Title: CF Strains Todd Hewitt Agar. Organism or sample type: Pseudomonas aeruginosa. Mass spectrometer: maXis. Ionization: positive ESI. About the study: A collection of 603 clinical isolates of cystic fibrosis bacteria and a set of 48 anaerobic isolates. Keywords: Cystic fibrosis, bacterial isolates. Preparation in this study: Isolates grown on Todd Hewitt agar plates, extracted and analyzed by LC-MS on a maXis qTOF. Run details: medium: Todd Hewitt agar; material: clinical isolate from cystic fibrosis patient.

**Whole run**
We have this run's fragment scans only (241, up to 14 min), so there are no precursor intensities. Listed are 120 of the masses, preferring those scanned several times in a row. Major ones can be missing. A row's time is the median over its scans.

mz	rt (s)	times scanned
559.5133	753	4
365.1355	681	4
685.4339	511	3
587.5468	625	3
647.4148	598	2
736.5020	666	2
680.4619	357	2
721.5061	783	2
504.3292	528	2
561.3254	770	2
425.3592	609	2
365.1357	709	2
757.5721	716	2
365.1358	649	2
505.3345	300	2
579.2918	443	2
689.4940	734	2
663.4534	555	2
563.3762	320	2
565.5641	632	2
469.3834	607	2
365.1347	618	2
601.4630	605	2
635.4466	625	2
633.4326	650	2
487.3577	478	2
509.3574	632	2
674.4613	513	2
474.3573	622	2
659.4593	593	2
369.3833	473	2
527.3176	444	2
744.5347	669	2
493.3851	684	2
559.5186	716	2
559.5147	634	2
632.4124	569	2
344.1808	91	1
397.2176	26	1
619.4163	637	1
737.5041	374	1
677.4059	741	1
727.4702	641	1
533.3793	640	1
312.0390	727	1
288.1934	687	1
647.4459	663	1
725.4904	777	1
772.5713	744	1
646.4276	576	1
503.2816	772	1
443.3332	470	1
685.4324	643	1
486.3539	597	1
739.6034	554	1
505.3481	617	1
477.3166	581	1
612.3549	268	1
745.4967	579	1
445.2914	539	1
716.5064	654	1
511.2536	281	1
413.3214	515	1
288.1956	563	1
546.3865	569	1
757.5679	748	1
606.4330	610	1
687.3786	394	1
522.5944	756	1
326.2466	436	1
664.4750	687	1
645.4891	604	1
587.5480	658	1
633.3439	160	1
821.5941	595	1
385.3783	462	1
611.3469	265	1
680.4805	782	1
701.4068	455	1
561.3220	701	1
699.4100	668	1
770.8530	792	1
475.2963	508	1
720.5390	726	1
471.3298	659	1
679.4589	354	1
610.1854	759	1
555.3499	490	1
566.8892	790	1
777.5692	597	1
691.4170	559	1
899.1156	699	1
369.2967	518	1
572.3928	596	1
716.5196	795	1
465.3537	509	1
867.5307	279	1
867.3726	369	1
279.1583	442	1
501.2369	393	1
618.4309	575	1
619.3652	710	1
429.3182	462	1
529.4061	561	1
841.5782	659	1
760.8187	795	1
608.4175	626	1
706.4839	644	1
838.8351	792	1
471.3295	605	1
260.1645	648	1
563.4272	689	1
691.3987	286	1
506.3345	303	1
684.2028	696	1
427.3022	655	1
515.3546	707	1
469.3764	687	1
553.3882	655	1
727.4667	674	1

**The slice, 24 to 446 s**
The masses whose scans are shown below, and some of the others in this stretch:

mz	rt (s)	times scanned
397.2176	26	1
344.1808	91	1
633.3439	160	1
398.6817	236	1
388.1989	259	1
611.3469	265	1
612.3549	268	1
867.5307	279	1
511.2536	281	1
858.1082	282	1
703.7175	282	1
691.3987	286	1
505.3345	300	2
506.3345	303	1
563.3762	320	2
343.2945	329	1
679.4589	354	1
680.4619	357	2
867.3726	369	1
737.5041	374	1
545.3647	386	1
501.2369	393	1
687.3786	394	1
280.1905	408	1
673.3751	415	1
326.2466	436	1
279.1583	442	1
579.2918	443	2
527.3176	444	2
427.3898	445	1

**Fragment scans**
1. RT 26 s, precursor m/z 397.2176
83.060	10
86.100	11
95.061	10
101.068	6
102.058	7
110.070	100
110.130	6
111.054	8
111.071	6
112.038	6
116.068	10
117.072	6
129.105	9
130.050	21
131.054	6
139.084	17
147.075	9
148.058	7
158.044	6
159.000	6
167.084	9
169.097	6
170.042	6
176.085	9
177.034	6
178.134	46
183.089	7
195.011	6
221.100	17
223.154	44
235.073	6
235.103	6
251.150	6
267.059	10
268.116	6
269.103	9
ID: Tentatively CC(C)CC(NC(=O)C(N)Cc1cnc[nH]1)C(=O)NC(CCC(N)=O)C(=O)O or a related isomer (C17H28N6O5, [M+H]+). Estimated probability 0.51. Class: Polypeptides. A better scan would help confirm this.
Possible structures for C17H28N6O5 [M+H]+ (probability): CC(C)CC(NC(=O)C(N)Cc1cnc[nH]1)C(=O)NC(CCC(N)=O)C(=O)O 0.08; CCC(C)C(NC(=O)C(N)Cc1cnc[nH]1)C(=O)NC(CCC(N)=O)C(=O)O 0.03; other 0.89
Fragment ions: 269.103: C14H13N4O2+; 251.150: C12H19N4O2+; 235.103: C7H15N4O5+; 178.134: C10H16N3+; 169.097: C8H13N2O2+; 167.084: C13H11+; 158.044: C6H8NO4+; 147.075: C5H11N2O3+; 130.050: C5H8NO3+; 112.038: C5H6NO2+; 110.070: C5H8N3+; 95.061: C5H7N2+; 83.060: C4H7N2+

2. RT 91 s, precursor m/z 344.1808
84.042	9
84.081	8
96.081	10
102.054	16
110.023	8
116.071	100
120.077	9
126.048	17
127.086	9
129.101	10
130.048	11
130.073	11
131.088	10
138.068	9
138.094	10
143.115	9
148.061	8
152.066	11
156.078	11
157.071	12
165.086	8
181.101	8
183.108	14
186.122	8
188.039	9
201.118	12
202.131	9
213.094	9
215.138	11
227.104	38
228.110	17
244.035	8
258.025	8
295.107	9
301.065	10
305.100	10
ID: Best ion formula, uncertain: C15H26N3O6+. Estimated probability 0.57.
Possible structures for C15H25N3O6 [M+H]+ (probability): Glu-Val-Pro, CC(C)C(NC(=O)C(N)CCC(=O)O)C(=O)N1CCCC1C(=O)O 0.13; Asp-Leu-Pro, CC(C)CC(NC(=O)C(N)CC(=O)O)C(=O)N1CCCC1C(=O)O 0.07; Asp-Ile-Pro, CCC(C)C(NC(=O)C(N)CC(=O)O)C(=O)N1CCCC1C(=O)O 0.05; other 0.75
Fragment ions: 227.104: C10H15N2O4+; 215.138: C10H19N2O3+; 186.122: C8H16N3O2+; 181.101: C14H13+; 165.086: C5H13N2O4+; 152.066: C3H10N3O4+; 148.061: C5H10NO4+; 130.048: C5H8NO3+; 129.101: C6H13N2O+; 127.086: C6H11N2O+; 120.077: C3H10N3O2+; 116.071: C5H10NO2+; 110.023: C5H4NO2+; 102.054: C4H8NO2+; 96.081: C6H10N+; 84.081: C5H10N+

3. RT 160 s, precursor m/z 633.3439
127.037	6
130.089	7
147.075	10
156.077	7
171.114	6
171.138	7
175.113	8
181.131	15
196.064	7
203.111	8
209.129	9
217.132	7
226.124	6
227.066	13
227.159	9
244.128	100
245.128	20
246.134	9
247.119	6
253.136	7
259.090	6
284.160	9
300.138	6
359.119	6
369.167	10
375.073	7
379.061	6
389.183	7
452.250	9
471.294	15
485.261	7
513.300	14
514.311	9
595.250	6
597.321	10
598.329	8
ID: Losses from the precursor: 2 H2O to 597.321. By mass alone: 147.075 C5H11N2O3+. No confident formula. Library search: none.

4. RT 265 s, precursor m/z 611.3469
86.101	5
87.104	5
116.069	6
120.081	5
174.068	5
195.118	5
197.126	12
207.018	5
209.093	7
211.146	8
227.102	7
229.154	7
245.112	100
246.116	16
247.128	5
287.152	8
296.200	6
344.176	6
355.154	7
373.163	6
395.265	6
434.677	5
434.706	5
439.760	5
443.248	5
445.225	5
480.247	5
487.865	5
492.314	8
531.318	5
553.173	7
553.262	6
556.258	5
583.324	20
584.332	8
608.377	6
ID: By mass alone: 120.081 C8H10N+, 116.069 C5H10NO2+. No confident formula. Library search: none.

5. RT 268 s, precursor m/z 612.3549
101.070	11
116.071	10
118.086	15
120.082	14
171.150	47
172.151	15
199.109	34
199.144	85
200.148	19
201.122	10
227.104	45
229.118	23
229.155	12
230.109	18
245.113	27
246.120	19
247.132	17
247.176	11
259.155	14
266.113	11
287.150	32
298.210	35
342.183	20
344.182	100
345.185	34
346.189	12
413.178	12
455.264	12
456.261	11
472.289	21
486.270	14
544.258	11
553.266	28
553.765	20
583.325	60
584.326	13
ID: By mass alone: 118.086 C5H12NO2+, 116.071 C5H10NO2+, 101.070 C4H9N2O+. No confident formula. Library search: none.

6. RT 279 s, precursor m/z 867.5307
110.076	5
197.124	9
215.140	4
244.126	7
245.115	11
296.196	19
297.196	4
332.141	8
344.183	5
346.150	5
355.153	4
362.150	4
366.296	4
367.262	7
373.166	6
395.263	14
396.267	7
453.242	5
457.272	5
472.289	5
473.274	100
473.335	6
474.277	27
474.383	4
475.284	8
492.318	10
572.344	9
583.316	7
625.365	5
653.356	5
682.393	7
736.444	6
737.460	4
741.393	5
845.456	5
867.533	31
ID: Ion C45H71N8O9+, likely [M+H]+ of C45H70N8O9; structure open. A better scan would help confirm this. Estimated probability 0.74.
Fragment ions: 867.533: C45H71N8O9+ precursor; 741.393: C36H53N8O9+; 583.316: C25H43N8O8+; 474.383: C32H48N3+; 362.150: C21H20N3O3+; 296.196: C15H26N3O3+; 215.140: C10H19N2O3+

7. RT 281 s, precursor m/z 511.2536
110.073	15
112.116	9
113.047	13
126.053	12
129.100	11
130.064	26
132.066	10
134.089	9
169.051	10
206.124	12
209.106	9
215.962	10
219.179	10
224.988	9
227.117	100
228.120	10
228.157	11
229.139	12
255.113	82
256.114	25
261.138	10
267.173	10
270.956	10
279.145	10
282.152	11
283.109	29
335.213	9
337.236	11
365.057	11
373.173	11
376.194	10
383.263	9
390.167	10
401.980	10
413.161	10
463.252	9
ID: Ion C27H35N4O6+, likely [M+H]+ of C27H34N4O6; structure open. A better scan would help confirm this. Estimated probability 0.88.
Fragment ions: 413.161: C24H21N4O3+; 373.173: C20H25N2O5+; 335.213: C22H27N2O+; 283.109: C16H15N2O3+; 279.145: C13H19N4O3+; 267.173: C19H23O+; 261.138: C18H17N2+; 255.113: C15H15N2O2+; 227.117: C14H15N2O+; 219.179: C9H23N4O2+; 209.106: C14H13N2+; 169.051: C9H5N4+; 132.066: C5H10NO3+; 130.064: C9H8N+

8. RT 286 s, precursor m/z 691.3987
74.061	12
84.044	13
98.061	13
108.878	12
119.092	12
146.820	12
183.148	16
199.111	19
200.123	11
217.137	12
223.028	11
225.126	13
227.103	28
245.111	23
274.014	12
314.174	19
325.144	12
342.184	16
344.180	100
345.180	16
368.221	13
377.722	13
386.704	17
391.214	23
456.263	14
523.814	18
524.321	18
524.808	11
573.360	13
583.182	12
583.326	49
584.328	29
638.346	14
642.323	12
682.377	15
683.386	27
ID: By mass alone: 98.061 C5H8NO+, 74.061 C3H8NO+. No confident formula. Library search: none.

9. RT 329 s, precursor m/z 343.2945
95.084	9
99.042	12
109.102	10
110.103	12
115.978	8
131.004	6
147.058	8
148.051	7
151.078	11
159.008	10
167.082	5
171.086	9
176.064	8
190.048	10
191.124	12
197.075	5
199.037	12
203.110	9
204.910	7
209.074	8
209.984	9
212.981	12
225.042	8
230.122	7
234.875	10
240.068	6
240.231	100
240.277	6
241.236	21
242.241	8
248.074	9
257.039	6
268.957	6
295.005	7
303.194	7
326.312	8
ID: Best ion formula, uncertain: C19H39N2O3+. Estimated probability 0.90. Class: Carboxylic acids and derivatives.
Fragment ions: 240.231: C15H30NO+; 109.102: C8H13+

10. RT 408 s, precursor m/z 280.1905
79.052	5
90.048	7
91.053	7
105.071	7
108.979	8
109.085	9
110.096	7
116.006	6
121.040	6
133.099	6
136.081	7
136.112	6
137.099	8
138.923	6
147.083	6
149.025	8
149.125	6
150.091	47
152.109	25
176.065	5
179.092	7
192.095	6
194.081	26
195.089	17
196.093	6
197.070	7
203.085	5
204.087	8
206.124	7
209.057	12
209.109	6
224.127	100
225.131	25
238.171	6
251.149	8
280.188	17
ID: Ion C16H26NO3+, likely [M+H]+ of C16H25NO3; structure open. Estimated probability 0.80.
Fragment ions: 280.188: C16H26NO3+ precursor; 224.127: C12H18NO3+ (C4H8 lost); 194.081: C10H12NO3+ (C6H14 lost); 150.091: C9H12NO+; 136.112: C9H14N+; 110.096: C7H12N+; 91.053: C7H7+

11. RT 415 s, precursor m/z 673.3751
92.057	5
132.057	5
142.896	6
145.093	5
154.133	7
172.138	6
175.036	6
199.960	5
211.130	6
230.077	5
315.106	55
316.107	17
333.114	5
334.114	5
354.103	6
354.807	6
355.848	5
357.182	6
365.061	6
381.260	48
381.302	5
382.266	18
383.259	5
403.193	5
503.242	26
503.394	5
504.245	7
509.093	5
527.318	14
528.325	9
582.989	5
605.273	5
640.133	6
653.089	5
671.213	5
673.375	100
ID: Best ion formula, uncertain: C32H58NaO13+. Estimated probability 0.62.
Fragment ions: 673.375: C32H58NaO13+ precursor; 527.318: C26H48NaO9+; 503.394: C28H55O7+; 503.242: C22H40NaO11+; 383.259: C18H39O8+; 211.130: C10H20NaO3+; 175.036: C8H8NaO3+

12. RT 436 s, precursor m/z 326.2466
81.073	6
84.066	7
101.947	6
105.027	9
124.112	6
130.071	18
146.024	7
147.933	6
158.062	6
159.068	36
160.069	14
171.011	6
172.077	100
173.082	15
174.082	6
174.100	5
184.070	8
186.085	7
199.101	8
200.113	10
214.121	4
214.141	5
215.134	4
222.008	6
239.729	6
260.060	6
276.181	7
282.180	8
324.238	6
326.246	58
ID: Ion C22H32NO+, likely [M+H]+ of C22H31NO; structure open. Estimated probability 0.82.
Fragment ions: 326.246: C22H32NO+ precursor; 214.121: C14H16NO+; 172.077: C11H10NO+; 124.112: C8H14N+

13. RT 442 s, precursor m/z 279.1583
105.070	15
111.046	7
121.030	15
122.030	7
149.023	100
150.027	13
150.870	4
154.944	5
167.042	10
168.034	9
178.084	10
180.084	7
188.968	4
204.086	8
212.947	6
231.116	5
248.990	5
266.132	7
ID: Ion C16H23O4+, likely [M+H]+ of C16H22O4; structure open. Estimated probability 0.79. Class: Benzene and substituted derivatives.
Fragment ions: 149.023: C8H5O3+; 105.070: C8H9+

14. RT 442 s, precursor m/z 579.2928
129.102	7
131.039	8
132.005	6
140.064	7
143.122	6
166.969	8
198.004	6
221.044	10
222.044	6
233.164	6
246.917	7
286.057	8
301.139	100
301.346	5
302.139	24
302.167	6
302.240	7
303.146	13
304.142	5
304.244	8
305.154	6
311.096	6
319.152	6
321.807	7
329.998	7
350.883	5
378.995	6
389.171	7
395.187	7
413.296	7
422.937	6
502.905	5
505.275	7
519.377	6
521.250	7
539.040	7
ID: Appears at about the same time as scan 13, and together they fit one molecule, C16H22O4, as [M+H]+ there and [2M+Na]+ here. So this ion is probably C32H44NaO8+.
Fragment ions: 395.187: C24H27O5+; 389.171: C23H26NaO4+; 301.139: C16H22NaO4+; 221.044: C11H9O5+

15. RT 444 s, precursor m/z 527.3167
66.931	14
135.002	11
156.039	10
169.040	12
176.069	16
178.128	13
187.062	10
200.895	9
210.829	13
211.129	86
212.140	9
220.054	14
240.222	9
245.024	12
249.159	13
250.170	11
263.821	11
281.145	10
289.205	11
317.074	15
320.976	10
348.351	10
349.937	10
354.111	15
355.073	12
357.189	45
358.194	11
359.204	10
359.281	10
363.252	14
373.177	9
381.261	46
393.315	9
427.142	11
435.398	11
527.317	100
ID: Tentatively Rha-C10-C10, CCCCCCCC(CC(=O)O)OC(=O)CC(CCCCCCC)OC1OC(C)C(O)C(O)C1O or a related isomer (C26H48O9, [M+Na]+). Estimated probability 0.54.
Fragment ions: 527.317: C26H48NaO9+ precursor; 363.252: C20H36NaO4+; 359.281: C20H39O5+; 211.129: C10H20NaO3+

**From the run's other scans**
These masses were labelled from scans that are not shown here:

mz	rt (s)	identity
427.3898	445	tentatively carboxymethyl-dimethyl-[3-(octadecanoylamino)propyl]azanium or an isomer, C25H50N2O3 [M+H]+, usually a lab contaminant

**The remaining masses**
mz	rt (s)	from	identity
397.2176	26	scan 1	tentatively CC(C)CC(NC(=O)C(N)Cc1cnc[nH]1)C(=O)NC(CCC(N)=O)C(=O)O or an isomer, C17H28N6O5 [M+H]+
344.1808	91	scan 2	tentatively C15H26N3O6+
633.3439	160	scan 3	unknown
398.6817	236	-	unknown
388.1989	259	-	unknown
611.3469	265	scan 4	unknown
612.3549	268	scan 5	unknown
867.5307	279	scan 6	probably C45H70N8O9 [M+H]+
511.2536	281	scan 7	probably C27H34N4O6 [M+H]+
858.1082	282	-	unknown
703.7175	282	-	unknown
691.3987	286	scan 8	unknown
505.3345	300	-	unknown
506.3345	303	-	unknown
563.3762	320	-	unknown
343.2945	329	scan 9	tentatively C19H39N2O3+
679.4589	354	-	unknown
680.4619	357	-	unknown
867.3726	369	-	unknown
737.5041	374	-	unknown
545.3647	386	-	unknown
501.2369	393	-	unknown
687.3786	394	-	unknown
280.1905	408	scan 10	probably C16H25NO3 [M+H]+
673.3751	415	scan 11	tentatively C32H58NaO13+
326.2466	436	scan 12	probably C22H31NO [M+H]+
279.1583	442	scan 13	probably C16H22O4 [M+H]+
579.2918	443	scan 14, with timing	probably [2M+Na]+ of the molecule that gives 279.1583 (C16H22O4)
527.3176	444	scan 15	tentatively Rha-C10-C10 or an isomer, C26H48O9 [M+Na]+

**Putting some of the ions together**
- At 442 s, 2 masses probably come from one molecule, C16H22O4: 279.1583 [M+H]+ and 579.2918 [2M+Na]+.